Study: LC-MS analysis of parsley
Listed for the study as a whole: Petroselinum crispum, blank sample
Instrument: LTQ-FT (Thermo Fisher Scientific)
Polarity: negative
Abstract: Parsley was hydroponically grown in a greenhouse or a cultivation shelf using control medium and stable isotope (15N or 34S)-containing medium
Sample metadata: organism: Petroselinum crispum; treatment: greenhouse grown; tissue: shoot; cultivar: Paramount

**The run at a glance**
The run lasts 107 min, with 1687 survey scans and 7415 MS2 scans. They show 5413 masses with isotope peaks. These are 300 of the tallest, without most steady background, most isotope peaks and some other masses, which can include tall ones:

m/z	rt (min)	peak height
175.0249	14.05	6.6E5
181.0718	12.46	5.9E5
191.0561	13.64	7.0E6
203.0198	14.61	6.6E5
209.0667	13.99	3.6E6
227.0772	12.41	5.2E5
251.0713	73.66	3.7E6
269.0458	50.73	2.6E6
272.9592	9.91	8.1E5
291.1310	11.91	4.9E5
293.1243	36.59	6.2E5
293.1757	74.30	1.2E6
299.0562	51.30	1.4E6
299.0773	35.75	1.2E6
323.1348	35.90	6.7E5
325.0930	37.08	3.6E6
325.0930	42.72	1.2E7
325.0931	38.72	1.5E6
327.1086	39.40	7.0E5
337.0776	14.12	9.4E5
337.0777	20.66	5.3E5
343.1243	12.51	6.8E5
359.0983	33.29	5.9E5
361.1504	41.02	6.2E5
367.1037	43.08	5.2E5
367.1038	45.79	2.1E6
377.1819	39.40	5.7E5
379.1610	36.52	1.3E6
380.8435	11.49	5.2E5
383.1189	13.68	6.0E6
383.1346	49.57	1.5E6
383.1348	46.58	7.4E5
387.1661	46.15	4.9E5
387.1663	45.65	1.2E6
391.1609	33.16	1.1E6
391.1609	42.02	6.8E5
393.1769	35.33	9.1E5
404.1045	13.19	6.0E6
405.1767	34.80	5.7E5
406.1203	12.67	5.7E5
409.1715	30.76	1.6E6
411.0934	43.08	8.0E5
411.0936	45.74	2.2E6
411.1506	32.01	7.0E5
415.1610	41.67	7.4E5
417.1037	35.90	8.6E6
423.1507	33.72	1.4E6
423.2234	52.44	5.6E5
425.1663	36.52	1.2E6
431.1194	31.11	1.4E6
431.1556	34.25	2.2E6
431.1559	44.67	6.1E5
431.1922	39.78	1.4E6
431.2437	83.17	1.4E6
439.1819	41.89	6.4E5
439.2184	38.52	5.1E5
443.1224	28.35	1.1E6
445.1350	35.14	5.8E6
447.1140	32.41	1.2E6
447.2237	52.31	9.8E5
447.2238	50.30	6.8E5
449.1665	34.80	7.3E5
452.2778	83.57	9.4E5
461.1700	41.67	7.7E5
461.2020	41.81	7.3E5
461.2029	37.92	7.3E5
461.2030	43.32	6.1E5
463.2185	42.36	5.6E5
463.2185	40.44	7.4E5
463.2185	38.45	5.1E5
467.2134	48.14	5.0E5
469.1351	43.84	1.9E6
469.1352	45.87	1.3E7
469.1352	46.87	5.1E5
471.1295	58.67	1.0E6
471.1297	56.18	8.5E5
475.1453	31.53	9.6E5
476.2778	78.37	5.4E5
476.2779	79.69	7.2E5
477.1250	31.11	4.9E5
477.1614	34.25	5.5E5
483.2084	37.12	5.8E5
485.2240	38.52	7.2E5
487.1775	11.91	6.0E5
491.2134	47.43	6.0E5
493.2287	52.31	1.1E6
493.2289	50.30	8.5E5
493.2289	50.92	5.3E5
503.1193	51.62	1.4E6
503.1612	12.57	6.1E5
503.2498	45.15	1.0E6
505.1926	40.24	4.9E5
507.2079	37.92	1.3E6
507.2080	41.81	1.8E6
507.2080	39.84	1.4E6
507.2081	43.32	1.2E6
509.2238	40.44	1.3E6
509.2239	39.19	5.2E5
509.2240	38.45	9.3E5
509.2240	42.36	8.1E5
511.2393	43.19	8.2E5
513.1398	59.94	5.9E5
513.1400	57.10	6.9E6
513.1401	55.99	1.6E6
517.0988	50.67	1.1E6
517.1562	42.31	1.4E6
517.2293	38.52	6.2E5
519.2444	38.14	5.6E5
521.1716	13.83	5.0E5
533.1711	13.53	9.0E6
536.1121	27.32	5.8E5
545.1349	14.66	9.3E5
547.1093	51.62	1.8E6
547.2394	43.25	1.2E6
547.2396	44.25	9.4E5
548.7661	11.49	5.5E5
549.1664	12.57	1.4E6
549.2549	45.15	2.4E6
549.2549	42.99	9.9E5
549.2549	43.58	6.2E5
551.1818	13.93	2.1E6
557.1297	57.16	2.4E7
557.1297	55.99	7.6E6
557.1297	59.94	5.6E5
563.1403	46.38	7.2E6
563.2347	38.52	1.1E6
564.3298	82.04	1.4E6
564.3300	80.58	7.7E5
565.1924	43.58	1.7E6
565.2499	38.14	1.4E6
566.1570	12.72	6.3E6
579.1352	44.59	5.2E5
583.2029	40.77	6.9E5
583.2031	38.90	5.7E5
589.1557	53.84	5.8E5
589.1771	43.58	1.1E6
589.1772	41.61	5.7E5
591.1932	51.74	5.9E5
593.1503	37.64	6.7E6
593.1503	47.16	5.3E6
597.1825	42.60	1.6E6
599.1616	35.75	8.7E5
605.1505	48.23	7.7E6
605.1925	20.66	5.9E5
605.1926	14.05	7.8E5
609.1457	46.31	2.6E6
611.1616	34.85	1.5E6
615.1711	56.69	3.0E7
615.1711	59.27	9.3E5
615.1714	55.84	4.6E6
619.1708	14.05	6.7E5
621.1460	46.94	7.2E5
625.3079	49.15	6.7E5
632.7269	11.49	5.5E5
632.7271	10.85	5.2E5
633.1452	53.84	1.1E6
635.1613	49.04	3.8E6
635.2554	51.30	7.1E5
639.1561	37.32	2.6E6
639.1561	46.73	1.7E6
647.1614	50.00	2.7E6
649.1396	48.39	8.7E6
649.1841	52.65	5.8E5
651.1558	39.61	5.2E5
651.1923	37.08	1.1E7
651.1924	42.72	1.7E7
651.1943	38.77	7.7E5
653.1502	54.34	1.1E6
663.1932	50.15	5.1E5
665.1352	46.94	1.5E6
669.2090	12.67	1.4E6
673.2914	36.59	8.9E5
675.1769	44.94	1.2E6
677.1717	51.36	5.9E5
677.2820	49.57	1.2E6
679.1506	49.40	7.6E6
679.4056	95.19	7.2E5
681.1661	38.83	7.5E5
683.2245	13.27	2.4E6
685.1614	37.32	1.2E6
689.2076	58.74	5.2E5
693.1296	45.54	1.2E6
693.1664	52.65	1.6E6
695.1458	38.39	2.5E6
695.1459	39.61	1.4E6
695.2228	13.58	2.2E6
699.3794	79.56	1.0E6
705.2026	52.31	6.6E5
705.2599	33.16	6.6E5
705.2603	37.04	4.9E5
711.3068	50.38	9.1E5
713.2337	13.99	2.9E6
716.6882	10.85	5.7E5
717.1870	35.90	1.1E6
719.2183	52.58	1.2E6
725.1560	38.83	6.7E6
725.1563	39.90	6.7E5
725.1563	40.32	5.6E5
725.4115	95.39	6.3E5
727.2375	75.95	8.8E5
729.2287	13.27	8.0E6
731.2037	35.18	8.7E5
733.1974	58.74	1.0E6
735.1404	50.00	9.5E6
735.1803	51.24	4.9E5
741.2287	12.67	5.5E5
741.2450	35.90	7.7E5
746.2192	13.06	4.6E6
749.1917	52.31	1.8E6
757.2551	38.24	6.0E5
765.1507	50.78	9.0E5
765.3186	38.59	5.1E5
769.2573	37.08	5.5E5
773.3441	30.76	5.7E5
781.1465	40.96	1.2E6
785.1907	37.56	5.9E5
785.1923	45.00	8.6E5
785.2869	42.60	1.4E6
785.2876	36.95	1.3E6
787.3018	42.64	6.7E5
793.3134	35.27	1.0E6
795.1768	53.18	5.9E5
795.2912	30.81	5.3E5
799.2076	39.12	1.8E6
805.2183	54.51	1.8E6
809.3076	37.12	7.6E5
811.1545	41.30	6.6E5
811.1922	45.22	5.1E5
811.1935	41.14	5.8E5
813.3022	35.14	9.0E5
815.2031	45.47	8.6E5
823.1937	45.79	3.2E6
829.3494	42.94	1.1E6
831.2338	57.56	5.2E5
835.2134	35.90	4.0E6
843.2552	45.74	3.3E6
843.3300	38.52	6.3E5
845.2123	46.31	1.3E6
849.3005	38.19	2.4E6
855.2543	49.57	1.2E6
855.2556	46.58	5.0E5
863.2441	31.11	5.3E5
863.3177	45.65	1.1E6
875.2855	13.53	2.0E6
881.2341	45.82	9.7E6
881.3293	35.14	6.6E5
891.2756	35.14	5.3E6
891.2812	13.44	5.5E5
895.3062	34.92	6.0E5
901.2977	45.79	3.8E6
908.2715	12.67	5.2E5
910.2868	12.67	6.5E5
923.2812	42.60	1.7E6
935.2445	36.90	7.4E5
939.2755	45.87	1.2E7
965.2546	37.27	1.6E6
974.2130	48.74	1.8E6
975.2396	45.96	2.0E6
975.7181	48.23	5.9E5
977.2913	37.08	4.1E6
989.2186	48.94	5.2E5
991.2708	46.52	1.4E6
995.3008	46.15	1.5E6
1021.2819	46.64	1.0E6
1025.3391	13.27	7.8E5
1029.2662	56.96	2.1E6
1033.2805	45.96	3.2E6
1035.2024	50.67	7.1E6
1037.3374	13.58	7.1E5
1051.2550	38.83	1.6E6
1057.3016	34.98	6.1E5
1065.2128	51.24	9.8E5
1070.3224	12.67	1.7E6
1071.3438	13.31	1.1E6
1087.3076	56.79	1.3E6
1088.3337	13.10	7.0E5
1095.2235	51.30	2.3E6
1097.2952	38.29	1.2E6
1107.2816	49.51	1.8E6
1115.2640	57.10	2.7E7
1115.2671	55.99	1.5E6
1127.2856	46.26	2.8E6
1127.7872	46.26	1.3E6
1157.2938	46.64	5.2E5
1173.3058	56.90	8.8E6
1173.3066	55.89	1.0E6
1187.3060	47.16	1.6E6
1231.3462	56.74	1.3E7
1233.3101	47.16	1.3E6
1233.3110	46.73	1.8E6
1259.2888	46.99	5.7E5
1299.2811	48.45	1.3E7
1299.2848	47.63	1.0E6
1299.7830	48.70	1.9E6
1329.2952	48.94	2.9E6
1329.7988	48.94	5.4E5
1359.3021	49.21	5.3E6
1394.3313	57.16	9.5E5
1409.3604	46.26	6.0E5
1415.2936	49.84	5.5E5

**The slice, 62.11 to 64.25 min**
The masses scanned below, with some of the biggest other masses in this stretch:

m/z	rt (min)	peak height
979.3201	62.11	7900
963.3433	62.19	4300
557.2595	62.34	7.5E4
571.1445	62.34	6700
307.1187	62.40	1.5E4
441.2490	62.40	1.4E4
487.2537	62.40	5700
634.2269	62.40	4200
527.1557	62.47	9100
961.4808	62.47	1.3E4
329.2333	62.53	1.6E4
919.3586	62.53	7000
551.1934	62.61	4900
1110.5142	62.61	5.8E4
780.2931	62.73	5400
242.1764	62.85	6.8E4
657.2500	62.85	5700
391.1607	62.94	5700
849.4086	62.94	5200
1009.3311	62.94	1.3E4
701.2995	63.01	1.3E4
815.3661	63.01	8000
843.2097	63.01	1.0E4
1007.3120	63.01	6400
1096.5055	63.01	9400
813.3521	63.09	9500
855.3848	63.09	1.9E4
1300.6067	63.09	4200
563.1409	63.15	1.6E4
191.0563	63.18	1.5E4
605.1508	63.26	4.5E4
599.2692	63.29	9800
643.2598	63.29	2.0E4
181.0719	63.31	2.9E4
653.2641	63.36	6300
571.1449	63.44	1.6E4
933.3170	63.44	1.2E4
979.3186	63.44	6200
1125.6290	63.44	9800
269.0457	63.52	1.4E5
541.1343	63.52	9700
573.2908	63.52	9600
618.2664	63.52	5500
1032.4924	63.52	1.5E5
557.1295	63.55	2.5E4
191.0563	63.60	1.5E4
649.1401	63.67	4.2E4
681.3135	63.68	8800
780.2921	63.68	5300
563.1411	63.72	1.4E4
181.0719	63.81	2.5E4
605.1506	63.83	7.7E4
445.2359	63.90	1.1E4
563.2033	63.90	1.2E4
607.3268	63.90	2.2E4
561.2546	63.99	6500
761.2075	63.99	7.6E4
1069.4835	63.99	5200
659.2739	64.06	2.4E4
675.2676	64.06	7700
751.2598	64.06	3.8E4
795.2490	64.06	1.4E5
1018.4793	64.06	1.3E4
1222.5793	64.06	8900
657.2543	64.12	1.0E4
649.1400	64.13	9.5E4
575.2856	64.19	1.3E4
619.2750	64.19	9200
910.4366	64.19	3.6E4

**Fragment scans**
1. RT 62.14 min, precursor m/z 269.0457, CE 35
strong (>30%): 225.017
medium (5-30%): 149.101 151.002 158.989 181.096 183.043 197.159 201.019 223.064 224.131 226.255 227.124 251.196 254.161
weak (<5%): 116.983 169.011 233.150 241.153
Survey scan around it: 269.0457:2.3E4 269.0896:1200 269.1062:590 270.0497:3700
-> Best ion formula, uncertain: C15H9O5-. A better scan would help confirm this. Much of the strong signal is not assigned to this ion.

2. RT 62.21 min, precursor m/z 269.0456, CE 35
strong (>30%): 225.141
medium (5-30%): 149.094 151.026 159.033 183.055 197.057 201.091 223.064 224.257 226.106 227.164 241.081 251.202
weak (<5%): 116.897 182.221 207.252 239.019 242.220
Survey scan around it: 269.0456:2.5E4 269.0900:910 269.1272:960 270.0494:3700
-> Best ion formula, uncertain: C15H9O5-. Much of the strong signal is not assigned to this ion.

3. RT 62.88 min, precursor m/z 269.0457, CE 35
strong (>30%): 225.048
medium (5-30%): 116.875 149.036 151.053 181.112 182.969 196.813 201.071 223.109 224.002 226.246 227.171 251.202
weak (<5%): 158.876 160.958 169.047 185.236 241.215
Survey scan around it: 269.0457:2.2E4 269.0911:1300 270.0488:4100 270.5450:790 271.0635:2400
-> Best ion formula, uncertain: C15H9O5-. A better scan would help confirm this. Much of the strong signal is not assigned to this ion.

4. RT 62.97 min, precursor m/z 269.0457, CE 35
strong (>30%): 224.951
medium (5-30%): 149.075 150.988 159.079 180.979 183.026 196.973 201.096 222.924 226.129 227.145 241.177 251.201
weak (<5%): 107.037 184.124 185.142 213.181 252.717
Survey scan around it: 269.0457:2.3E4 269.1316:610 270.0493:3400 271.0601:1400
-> Best ion formula, uncertain: C15H9O5-. A better scan would help confirm this. Much of the strong signal is not assigned to this ion.

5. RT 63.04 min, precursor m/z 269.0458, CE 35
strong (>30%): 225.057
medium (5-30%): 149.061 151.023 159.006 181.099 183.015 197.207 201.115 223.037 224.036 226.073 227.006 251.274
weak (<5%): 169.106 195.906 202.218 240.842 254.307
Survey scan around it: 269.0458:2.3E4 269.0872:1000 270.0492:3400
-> Precursor loses CO2 to 225.057. Ranked ion formulas (unconfirmed): C15H9O5- 0.45.

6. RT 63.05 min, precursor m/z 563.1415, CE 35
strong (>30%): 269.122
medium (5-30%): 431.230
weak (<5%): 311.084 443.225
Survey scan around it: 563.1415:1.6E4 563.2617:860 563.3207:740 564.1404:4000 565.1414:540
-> Best ion formula, uncertain: C26H27O14-. A better scan would help confirm this.

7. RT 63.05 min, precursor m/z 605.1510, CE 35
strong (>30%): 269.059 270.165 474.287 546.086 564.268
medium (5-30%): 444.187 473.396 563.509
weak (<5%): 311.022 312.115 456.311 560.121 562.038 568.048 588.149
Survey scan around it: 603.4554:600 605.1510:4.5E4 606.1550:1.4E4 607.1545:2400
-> Best ion formula, uncertain: C28H29O15-. A better scan would help confirm this. Much of the strong signal is not assigned to this ion.

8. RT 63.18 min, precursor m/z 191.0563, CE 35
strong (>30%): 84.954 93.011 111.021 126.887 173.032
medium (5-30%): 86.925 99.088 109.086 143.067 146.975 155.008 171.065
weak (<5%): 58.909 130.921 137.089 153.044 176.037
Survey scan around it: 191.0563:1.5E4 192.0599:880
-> Best ion formula, uncertain: C7H11O6-. Much of the strong signal is not assigned to this ion.

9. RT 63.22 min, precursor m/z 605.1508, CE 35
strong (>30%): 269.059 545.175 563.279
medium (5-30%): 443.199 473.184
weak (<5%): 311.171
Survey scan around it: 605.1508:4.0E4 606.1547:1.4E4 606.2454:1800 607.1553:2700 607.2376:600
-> Best ion formula, uncertain: C28H29O15-. A better scan would help confirm this.

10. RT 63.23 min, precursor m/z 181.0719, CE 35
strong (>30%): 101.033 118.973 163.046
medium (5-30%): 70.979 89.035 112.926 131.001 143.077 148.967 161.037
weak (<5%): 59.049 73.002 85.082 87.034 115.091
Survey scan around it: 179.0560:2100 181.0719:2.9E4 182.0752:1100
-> Best ion formula, uncertain: C6H13O6-. A better scan would help confirm this. Much of the strong signal is not assigned to this ion.

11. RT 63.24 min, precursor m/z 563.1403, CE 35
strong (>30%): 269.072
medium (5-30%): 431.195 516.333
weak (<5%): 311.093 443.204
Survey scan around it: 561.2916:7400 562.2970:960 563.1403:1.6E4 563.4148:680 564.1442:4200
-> Ion formula C26H27O14-; adduct and structure open. A better scan would help confirm this. Much of the strong signal is not assigned to this ion.

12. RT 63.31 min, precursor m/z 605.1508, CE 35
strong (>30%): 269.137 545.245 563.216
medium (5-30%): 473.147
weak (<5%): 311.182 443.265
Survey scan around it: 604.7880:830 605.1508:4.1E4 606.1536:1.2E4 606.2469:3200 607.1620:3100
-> Best ion formula, uncertain: C28H29O15-. A better scan would help confirm this. Much of the strong signal is not assigned to this ion.

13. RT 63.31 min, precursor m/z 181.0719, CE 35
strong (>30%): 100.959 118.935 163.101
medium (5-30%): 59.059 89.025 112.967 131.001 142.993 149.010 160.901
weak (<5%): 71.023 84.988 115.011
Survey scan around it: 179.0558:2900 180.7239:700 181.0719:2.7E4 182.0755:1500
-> Best ion formula, uncertain: C6H13O6-. Much of the strong signal is not assigned to this ion.

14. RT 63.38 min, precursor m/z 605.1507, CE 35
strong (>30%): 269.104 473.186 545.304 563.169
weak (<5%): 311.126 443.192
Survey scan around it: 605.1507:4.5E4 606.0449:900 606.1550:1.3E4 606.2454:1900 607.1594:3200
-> Best ion formula, uncertain: C28H29O15-. A better scan would help confirm this.

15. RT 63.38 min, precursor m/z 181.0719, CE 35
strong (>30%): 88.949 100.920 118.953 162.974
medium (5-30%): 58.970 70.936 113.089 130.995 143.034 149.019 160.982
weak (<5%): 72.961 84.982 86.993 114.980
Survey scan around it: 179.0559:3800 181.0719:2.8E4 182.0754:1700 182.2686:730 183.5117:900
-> Best ion formula, uncertain: C6H13O6-. Much of the strong signal is not assigned to this ion.

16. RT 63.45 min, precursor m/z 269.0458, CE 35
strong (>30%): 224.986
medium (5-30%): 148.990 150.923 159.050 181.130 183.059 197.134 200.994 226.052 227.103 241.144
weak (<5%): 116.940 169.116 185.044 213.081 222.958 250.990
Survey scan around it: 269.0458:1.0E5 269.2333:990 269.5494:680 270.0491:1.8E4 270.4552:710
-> Best ion formula, uncertain: C15H9O5-. A better scan would help confirm this. Much of the strong signal is not assigned to this ion.

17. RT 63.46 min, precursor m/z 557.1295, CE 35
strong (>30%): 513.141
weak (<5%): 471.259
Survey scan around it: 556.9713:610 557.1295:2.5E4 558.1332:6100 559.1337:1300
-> Precursor loses CO2 to 513.141. Ranked ion formulas (unconfirmed): C27H25O13- 0.72. The first would be C27H26O13 as [M-H]-.

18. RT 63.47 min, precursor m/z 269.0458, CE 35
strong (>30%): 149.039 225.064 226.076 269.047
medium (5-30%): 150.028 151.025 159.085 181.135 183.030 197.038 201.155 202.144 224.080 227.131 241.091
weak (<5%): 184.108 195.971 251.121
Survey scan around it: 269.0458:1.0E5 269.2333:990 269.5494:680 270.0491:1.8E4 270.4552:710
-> Best ion formula, uncertain: C15H9O5-. A better scan would help confirm this. Much of the strong signal is not assigned to this ion.

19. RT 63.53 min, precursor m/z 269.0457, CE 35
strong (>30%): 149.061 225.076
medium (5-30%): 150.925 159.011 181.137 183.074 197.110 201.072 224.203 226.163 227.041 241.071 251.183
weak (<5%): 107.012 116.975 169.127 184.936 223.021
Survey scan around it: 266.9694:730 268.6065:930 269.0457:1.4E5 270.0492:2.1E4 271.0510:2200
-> Best ion formula, uncertain: C15H9O5-. A better scan would help confirm this. Much of the strong signal is not assigned to this ion.

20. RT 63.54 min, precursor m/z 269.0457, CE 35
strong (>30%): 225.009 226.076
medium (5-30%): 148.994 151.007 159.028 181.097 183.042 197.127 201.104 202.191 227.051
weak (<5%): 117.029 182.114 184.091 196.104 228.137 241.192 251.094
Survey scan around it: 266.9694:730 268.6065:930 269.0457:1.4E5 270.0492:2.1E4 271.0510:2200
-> Best ion formula, uncertain: C15H9O5-. A better scan would help confirm this. Much of the strong signal is not assigned to this ion.

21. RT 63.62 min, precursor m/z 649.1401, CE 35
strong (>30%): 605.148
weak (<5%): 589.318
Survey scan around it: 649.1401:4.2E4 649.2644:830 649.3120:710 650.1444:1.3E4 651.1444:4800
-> Ranked ion formulas (unconfirmed): C22H34O20P- 0.30.

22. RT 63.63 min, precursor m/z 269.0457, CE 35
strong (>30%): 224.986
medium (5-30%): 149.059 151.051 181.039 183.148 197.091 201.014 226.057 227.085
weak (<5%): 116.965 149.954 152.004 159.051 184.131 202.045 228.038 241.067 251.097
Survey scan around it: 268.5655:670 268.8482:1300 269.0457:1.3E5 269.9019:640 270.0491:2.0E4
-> Best ion formula, uncertain: C15H9O5-. A better scan would help confirm this. Much of the strong signal is not assigned to this ion.

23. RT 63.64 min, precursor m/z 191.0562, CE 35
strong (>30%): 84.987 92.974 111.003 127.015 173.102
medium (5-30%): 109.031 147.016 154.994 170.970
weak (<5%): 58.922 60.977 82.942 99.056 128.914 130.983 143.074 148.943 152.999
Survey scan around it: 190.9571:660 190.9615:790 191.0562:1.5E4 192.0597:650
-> Best ion formula, uncertain: C7H11O6-. Much of the strong signal is not assigned to this ion.

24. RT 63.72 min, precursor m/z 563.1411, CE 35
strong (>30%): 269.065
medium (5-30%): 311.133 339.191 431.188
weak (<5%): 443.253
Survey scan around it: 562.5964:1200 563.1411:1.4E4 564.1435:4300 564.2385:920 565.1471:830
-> Ion formula C26H27O14-; adduct and structure open. A better scan would help confirm this.

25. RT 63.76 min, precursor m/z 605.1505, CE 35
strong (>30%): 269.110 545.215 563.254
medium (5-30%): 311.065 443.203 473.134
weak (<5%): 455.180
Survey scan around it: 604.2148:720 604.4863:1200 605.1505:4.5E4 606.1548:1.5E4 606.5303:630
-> Ion formula C28H29O15-; adduct and structure open. A better scan would help confirm this. Much of the strong signal is not assigned to this ion.

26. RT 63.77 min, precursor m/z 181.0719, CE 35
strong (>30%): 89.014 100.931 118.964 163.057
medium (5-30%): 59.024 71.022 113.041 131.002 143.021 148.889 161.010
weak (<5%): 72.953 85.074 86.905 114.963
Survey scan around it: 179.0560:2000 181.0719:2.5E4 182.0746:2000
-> Best ion formula, uncertain: C6H13O6-. Much of the strong signal is not assigned to this ion.

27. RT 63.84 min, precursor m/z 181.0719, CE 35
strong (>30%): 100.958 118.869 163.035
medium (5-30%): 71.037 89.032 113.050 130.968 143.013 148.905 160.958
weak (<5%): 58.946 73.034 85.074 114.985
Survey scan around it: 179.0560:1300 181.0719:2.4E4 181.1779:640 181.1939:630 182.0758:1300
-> Best ion formula, uncertain: C6H13O6-. A better scan would help confirm this. Much of the strong signal is not assigned to this ion.

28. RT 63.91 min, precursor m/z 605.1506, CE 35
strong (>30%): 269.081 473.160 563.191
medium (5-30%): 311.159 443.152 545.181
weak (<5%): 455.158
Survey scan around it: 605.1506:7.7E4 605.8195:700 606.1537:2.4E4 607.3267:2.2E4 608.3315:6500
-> Best ion formula, uncertain: C28H29O15-. A better scan would help confirm this. Much of the strong signal is not assigned to this ion.

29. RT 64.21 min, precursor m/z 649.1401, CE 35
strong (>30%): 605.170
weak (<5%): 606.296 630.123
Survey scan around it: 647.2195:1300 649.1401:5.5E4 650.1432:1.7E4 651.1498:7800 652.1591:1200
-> Ranked ion formulas (unconfirmed): C37H24F3N2O4S- 0.29; C40H23F2N2O3S- 0.18.

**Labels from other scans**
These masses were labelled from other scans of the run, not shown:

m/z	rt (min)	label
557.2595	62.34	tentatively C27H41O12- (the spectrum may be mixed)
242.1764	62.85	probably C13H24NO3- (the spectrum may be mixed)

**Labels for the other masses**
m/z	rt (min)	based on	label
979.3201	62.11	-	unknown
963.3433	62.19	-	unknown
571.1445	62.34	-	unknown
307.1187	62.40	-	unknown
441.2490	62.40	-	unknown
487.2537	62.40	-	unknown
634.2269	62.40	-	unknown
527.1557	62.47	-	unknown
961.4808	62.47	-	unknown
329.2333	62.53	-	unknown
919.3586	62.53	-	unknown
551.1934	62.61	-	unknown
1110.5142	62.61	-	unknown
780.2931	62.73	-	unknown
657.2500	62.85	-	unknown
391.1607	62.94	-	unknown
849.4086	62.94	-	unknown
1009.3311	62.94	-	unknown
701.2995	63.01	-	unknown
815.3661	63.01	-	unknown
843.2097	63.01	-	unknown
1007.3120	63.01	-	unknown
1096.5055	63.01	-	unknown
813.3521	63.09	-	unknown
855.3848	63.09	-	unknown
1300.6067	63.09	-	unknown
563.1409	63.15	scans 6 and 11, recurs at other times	tentatively C26H27O14- (perhaps background, or a peak's tail)
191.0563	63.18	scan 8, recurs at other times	tentatively C7H11O6- (the spectrum may be mixed) (perhaps background, or a peak's tail)
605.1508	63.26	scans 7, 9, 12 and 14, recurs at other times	tentatively C28H29O15- (the spectrum may be mixed) (perhaps background, or a peak's tail)
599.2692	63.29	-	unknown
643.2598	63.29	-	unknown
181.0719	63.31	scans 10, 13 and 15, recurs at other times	tentatively C6H13O6- (the spectrum may be mixed) (perhaps background, or a peak's tail)
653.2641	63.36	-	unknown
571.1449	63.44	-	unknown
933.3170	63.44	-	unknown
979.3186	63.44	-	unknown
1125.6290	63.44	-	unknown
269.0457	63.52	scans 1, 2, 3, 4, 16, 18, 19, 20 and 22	tentatively C15H9O5- (the spectrum may be mixed)
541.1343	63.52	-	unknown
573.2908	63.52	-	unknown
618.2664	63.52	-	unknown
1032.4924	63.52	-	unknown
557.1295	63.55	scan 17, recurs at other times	unknown (perhaps background, or a peak's tail)
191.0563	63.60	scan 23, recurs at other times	tentatively C7H11O6- (the spectrum may be mixed) (perhaps background, or a peak's tail)
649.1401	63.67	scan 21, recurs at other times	unknown (perhaps background, or a peak's tail)
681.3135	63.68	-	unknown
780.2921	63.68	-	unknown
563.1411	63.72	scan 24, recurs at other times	probably C26H27O14- (perhaps background, or a peak's tail)
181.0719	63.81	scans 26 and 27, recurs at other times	tentatively C6H13O6- (the spectrum may be mixed) (perhaps background, or a peak's tail)
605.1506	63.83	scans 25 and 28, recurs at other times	probably C28H29O15- (the spectrum may be mixed) (perhaps background, or a peak's tail)
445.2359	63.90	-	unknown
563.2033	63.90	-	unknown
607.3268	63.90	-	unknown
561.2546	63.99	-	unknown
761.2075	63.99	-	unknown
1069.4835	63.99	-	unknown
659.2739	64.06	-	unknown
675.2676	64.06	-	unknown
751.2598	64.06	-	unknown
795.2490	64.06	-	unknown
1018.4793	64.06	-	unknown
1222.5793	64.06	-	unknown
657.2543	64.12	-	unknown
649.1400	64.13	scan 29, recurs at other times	unknown (perhaps background, or a peak's tail)
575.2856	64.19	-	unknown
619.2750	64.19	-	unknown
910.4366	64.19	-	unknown